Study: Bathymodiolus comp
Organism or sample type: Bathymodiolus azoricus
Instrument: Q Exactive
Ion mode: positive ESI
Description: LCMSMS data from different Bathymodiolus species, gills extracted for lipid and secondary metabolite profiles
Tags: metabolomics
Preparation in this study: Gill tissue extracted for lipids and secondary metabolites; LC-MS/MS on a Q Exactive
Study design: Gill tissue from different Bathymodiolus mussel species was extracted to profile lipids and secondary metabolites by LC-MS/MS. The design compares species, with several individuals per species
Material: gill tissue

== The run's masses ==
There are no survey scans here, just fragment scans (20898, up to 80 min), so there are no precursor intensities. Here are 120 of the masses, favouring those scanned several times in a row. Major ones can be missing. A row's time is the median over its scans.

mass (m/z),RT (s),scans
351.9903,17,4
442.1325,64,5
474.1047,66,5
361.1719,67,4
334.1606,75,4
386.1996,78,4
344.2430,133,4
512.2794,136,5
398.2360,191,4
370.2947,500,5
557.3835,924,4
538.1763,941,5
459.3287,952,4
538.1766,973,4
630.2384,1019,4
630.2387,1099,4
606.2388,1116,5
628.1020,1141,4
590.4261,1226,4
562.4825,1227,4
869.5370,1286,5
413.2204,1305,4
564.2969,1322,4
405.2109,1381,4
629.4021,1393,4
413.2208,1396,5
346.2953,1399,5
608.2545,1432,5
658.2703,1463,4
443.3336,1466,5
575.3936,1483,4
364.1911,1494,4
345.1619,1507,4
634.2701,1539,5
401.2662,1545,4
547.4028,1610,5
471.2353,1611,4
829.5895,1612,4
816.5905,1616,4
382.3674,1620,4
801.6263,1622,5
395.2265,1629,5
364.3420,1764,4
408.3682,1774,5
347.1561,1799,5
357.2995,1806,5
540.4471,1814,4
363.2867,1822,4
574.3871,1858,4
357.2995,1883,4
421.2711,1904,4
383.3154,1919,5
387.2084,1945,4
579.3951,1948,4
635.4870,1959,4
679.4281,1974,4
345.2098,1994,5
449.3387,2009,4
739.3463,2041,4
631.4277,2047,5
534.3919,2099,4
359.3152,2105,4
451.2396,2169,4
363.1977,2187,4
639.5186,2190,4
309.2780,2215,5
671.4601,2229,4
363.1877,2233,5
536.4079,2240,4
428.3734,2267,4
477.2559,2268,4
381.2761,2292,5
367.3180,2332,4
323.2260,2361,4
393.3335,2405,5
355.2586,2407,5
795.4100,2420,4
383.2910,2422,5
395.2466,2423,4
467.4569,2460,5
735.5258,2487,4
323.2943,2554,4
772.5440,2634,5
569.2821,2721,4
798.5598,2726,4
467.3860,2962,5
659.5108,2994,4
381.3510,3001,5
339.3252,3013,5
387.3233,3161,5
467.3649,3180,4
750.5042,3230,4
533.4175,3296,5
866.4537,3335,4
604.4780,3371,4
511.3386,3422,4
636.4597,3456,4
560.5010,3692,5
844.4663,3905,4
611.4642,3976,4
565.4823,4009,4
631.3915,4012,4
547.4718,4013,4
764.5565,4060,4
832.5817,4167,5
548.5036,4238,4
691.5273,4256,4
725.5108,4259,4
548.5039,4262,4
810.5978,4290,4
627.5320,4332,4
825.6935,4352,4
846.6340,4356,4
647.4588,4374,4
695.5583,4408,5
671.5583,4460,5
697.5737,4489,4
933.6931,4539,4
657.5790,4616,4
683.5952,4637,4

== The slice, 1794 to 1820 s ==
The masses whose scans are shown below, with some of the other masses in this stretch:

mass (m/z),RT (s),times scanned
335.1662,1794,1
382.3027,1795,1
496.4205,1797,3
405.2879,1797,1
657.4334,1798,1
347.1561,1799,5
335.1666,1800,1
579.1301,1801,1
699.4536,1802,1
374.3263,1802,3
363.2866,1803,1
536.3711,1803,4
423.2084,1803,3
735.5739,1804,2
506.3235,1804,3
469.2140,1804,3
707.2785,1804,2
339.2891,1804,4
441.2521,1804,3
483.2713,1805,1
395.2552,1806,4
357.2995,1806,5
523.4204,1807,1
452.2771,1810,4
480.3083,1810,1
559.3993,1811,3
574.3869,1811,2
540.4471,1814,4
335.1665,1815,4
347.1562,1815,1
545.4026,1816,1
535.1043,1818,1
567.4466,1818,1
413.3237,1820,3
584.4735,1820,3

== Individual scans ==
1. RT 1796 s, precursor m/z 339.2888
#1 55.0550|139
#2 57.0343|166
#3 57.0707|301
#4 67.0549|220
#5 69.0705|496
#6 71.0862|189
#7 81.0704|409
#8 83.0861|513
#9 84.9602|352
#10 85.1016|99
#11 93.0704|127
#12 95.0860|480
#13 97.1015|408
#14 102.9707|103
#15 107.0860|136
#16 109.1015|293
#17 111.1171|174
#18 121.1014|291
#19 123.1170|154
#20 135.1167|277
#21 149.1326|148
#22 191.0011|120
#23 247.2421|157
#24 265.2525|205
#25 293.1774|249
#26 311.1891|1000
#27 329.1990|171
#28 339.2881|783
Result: Low-mass fragments fit 97.1015 C7H13+, 95.0860 C7H11+, 83.0861 C6H11+, 81.0704 C6H9+, 69.0705 C5H9+. No confident formula. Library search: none.

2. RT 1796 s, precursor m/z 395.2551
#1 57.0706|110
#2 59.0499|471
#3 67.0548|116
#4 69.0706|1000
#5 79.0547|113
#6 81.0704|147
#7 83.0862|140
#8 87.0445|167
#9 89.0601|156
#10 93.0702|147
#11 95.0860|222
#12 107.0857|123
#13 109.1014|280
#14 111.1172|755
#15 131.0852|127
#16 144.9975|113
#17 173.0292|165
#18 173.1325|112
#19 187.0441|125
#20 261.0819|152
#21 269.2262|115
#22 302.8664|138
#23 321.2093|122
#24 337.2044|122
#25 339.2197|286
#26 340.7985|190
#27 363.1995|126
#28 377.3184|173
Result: Probably MG 18:1, C21H40O4, as [M+K]+. This ion alone may not settle the call.

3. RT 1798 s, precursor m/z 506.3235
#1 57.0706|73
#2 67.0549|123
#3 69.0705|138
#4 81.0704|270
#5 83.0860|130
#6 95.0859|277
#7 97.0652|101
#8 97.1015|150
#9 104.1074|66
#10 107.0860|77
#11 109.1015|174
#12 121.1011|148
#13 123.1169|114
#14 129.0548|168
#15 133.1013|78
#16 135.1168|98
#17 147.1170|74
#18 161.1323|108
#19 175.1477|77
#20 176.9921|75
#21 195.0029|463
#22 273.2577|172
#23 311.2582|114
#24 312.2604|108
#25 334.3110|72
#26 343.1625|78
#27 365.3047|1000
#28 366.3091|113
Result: lysophosphatidylethanolamine; LPE 20:2; C25H48NO7P; [M+H]+.

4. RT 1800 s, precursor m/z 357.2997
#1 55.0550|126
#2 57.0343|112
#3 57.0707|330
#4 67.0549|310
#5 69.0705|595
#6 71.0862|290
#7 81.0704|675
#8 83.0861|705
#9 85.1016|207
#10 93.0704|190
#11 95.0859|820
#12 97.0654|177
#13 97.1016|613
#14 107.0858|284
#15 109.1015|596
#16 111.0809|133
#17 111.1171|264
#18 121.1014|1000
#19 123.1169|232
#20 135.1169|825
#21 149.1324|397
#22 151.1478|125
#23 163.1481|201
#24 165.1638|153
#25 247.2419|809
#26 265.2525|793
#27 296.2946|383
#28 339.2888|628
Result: Appears at about the same time as scan 2, and the two masses fit one molecule, C21H40O4, as [M+K]+ there and [M+H]+ here. Lipid MG 18:1 (C21H40O4, [M+H]+); chains and positions are not fixed.

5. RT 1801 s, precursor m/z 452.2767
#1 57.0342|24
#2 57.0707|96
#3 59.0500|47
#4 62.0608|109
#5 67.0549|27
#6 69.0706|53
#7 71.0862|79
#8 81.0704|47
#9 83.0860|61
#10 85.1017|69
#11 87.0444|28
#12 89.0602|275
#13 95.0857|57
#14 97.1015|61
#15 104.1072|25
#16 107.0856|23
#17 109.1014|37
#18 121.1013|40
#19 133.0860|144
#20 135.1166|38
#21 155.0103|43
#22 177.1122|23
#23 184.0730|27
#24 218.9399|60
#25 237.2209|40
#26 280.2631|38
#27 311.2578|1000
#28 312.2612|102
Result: Fragments are those of a lysophosphatidylethanolamine. Mass fits LPE 16:1, C21H42NO7P, as [M+H]+.

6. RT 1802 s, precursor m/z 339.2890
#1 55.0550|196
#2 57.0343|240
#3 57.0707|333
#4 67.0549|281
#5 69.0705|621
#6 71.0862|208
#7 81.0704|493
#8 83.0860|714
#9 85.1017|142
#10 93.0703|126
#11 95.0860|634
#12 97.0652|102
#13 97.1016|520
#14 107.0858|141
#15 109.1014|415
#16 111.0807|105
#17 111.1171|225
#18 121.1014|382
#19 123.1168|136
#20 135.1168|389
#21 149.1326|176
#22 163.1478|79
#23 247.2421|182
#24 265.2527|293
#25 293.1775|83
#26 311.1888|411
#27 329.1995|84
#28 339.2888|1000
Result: The ion is C21H39O3+. Class: Glycerolipids. Possibly formed in the source.

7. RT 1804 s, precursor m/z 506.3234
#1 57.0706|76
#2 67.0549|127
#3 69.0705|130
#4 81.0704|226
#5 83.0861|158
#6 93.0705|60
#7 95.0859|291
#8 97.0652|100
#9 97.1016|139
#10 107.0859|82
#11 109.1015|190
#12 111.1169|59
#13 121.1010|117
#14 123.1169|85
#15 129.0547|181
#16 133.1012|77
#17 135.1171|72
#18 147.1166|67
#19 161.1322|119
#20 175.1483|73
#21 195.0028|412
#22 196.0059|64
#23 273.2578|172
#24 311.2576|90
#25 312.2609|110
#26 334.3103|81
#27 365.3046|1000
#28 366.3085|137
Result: lysophosphatidylethanolamine; LPE 20:2; C25H48NO7P; [M+H]+.

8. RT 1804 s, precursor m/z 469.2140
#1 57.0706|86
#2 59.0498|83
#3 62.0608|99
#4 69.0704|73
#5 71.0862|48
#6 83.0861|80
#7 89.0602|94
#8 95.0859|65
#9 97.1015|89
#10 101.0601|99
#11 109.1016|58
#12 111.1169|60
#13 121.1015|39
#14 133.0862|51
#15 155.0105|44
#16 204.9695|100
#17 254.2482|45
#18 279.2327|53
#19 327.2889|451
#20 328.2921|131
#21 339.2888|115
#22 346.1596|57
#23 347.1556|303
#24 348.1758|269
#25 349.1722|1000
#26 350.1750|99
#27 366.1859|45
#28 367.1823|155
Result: Low-mass fragments fit 101.0601 C5H9O2+, 97.1015 C7H13+, 89.0602 C4H9O2+, 62.0608 C2H8NO+, 57.0706 C4H9+. No confident formula. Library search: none.

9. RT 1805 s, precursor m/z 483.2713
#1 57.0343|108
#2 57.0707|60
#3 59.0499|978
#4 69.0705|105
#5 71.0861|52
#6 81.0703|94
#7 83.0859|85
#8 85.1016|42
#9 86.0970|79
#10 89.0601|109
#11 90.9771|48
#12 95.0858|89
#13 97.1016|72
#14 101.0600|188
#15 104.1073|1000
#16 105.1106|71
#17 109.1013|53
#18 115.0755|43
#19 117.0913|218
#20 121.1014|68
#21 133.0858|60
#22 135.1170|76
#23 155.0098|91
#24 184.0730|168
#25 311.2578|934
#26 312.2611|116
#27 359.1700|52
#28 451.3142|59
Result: The ion is C22H44O9P+. Class: Glycerophospholipids.

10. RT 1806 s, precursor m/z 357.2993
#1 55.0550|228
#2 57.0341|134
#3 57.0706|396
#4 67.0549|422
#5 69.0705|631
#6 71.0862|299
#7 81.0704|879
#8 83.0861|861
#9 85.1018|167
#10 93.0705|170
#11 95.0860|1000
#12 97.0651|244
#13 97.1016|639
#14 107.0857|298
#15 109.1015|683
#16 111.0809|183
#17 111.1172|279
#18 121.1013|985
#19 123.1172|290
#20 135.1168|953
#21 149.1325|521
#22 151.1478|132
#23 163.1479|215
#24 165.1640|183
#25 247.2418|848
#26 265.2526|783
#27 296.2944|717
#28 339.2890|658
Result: Comes out with scan 2, and the two masses fit one molecule, C21H40O4, as [M+K]+ there and [M+H]+ here. Assigned ions: 121.1013 C9H13+, 95.0860 C7H11+. Lipid MG 18:1 (C21H40O4, [M+H]+); chains and positions are not fixed.

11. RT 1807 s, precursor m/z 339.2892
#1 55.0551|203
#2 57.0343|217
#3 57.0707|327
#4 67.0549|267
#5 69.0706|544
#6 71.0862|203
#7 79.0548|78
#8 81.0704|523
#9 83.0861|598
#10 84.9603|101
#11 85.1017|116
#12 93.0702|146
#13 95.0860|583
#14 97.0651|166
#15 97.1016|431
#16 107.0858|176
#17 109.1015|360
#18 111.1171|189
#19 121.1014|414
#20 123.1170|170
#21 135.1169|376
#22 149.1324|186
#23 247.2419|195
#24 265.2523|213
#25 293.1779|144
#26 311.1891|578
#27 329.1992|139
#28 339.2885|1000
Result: The ion is C21H39O3+. Class: Glycerolipids. Possibly formed in the source.

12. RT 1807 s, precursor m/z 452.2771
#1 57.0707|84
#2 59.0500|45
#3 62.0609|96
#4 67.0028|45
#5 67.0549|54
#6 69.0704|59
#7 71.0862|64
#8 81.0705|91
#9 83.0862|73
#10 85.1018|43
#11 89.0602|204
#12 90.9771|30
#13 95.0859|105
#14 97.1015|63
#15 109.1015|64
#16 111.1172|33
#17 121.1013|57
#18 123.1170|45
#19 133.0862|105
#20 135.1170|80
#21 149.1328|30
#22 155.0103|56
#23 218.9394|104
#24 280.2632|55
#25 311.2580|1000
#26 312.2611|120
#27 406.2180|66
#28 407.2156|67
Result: Assigned ions: 311.2580 C19H35O3+, 95.0859 C7H11+, 89.0602 C4H9O2+. [M+H]+ of LPE 16:1, C21H42NO7P (rule-based lipid annotation).

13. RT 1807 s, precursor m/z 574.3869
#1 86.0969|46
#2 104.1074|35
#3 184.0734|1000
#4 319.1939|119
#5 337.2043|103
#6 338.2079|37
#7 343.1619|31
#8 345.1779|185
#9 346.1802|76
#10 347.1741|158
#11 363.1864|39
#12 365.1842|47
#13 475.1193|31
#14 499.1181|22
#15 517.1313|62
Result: Peaks explained: 184.0734 C5H15NO4P+, 86.0969 C5H12N+. lysophosphatidylcholine; LPC 22:3; C30H56NO7P; [M+H]+. Double-bond position and branching are not determined.

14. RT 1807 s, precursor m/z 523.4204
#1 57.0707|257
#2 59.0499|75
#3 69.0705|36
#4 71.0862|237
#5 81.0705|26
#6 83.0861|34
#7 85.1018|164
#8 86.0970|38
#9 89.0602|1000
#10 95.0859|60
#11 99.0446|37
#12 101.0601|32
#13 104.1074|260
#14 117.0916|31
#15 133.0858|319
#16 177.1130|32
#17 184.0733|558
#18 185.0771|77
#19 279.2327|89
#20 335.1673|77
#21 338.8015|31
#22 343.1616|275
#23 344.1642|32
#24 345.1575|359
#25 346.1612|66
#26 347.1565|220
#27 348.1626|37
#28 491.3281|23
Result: Low-mass fragments fit 104.1074 C5H14NO+, 89.0602 C4H9O2+, 85.1018 C6H13+, 71.0862 C5H11+, 57.0707 C4H9+. Commonly read as 104.1074 (choline), 89.0602 (polyethylene glycol unit), though other structures fit. No confident formula. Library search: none.

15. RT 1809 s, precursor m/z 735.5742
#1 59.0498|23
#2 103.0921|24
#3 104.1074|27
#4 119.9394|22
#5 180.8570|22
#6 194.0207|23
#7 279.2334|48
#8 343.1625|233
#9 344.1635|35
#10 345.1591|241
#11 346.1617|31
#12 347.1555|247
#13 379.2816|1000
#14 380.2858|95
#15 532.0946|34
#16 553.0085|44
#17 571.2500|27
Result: This mass peaks at the same time as that of scan 2, and the two masses fit one molecule, C21H40O4, as [M+K]+ there and [2M+Na]+ here. Lipid MG 18:1 (C21H40O4, [2M+Na]+); chains and positions are not fixed. This ion alone may not settle the call.

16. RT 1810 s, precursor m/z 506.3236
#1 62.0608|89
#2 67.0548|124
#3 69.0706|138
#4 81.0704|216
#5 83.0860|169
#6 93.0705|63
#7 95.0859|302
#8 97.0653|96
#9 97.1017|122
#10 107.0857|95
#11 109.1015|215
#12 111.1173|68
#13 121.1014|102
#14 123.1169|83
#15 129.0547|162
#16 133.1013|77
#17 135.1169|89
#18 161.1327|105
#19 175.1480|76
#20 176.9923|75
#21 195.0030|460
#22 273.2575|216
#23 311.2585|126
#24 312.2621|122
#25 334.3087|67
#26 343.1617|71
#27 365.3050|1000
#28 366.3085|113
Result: LPE 20:2, C25H48NO7P, [M+H]+; lysophosphatidylethanolamine by its class-specific fragments. Double-bond position and branching are not determined.

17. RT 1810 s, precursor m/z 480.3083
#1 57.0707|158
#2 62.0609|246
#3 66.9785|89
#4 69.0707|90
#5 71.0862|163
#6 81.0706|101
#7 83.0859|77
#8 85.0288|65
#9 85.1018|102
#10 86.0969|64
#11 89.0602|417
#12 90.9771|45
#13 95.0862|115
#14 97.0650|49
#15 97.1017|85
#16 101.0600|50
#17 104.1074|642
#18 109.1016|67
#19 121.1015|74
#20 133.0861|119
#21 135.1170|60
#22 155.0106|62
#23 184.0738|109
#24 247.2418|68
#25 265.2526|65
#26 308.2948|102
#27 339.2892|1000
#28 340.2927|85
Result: The ion is C23H47NO7P+. Class: Glycerophospholipids.

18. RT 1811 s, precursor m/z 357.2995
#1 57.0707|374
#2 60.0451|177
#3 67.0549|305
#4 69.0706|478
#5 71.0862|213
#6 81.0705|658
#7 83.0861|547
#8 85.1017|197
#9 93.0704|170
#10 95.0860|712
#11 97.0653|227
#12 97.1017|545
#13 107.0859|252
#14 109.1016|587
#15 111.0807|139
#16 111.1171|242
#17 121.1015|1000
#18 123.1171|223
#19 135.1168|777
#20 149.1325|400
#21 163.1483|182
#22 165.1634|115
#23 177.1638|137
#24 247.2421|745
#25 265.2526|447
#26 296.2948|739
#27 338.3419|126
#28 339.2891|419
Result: This mass peaks at the same time as that of scan 2, and together they fit one molecule, C21H40O4, as [M+K]+ there and [M+H]+ here. Peaks explained: 247.2421 C18H31+, 135.1168 C10H15+, 121.1015 C9H13+. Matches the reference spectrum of MG 18:1: C21H40O4, ion [M+H]+. Compound class: monoacylglycerol.

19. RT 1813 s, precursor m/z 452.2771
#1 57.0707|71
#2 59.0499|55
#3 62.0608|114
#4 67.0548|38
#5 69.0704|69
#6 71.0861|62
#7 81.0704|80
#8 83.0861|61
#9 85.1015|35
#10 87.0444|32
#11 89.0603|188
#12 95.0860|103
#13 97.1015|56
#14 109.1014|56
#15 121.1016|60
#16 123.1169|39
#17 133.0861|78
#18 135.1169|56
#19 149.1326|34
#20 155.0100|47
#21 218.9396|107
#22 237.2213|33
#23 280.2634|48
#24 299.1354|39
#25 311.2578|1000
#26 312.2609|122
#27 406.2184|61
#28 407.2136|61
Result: lysophosphatidylethanolamine; LPE 16:1; C21H42NO7P; [M+H]+.

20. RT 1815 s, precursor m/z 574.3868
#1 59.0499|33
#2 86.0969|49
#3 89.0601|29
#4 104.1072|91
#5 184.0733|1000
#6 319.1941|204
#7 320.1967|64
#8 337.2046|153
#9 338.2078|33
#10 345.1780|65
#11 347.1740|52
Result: Level 3: LPC 22:3 | C30H56NO7P | [M+H]+.

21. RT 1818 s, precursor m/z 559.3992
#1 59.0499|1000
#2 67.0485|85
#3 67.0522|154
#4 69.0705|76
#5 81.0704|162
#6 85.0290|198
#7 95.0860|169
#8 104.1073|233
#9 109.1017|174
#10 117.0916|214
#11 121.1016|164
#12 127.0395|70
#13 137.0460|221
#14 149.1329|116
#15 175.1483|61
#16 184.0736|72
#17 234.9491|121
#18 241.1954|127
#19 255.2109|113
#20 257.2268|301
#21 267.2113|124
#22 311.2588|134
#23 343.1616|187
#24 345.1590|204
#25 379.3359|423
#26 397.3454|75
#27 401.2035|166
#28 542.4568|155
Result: Precursor loses C6H12O6 to 379.3359. Assigned product ions: 379.3359 C28H43+, 257.2268 C19H29+, 117.0916 C6H13O2+, 59.0499 C3H7O+. Best ion formula, uncertain: C34H55O6+.

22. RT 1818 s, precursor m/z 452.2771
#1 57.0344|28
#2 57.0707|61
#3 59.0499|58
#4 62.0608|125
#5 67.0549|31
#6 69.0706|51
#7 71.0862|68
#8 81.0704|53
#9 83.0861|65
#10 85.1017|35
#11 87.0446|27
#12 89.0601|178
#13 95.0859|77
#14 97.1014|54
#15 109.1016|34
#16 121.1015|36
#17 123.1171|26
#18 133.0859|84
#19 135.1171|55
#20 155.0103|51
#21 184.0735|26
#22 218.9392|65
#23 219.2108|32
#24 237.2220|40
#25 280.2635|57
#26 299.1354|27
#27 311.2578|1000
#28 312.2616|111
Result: LPE 16:1, C21H42NO7P, [M+H]+; lysophosphatidylethanolamine by its class-specific fragments.

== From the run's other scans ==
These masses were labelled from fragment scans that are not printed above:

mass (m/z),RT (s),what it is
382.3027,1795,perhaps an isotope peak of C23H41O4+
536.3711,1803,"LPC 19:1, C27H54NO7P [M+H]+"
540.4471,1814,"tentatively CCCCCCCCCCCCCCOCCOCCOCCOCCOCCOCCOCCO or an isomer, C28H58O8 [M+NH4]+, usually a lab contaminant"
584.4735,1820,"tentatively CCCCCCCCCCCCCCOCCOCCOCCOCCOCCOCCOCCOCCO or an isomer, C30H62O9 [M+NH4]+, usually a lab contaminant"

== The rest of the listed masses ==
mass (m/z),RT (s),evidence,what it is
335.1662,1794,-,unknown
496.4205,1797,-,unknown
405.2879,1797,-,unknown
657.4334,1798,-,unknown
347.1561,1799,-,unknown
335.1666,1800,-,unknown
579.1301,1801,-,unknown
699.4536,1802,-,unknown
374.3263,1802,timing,probably [M+NH4]+ of the molecule that gives 357.2995 (MG 18:1)
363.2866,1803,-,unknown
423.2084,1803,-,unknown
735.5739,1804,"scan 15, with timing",probably [2M+Na]+ of the molecule that gives 357.2995 (MG 18:1)
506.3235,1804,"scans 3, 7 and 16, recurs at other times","LPE 20:2, C25H48NO7P [M+H]+ (perhaps background, or a peak's tail)"
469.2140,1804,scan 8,unknown
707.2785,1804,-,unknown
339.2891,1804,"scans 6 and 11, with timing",probably [M+H-H2O]+ of the molecule that gives 357.2995 (MG 18:1)
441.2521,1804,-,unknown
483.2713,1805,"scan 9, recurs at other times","C22H44O9P+ (perhaps background, or a peak's tail)"
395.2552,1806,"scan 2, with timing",probably [M+K]+ of the molecule that gives 357.2995 (MG 18:1)
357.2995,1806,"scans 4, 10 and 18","MG 18:1, C21H40O4 [M+H]+"
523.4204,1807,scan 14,unknown
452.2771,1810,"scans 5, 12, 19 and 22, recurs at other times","LPE 16:1, C21H42NO7P [M+H]+ (perhaps background, or a peak's tail)"
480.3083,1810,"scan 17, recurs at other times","C23H47NO7P+ (perhaps background, or a peak's tail)"
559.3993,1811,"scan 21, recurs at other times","tentatively C34H55O6+ (perhaps background, or a peak's tail)"
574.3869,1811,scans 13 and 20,"LPC 22:3, C30H56NO7P [M+H]+"
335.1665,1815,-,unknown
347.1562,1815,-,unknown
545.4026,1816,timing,"probably [M+Na]+ of the molecule that gives 540.4471 (tentatively CCCCCCCCCCCCCCOCCOCCOCCOCCOCCOCCOCCO or an isomer), usually a lab contaminant"
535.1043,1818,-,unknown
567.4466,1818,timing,"probably [M+H]+ of the molecule that gives 584.4735 (tentatively CCCCCCCCCCCCCCOCCOCCOCCOCCOCCOCCOCCOCCO or an isomer), usually a lab contaminant"
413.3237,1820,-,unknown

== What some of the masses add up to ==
- At 1806 s, 5 masses probably come from one molecule, MG 18:1 (C21H40O4): 357.2995 [M+H]+, 374.3263 [M+NH4]+, 395.2552 [M+K]+, 339.2891 [M+H-H2O]+ and 735.5739 [2M+Na]+.
- At 1814 s, 2 masses probably come from one molecule, tentatively CCCCCCCCCCCCCCOCCOCCOCCOCCOCCOCCOCCO or an isomer (C28H58O8), usually a lab contaminant: 540.4471 [M+NH4]+ and 545.4026 [M+Na]+.
- At 1820 s, 2 masses probably come from one molecule, tentatively CCCCCCCCCCCCCCOCCOCCOCCOCCOCCOCCOCCOCCO or an isomer (C30H62O9), usually a lab contaminant: 584.4735 [M+NH4]+ and 567.4466 [M+H]+.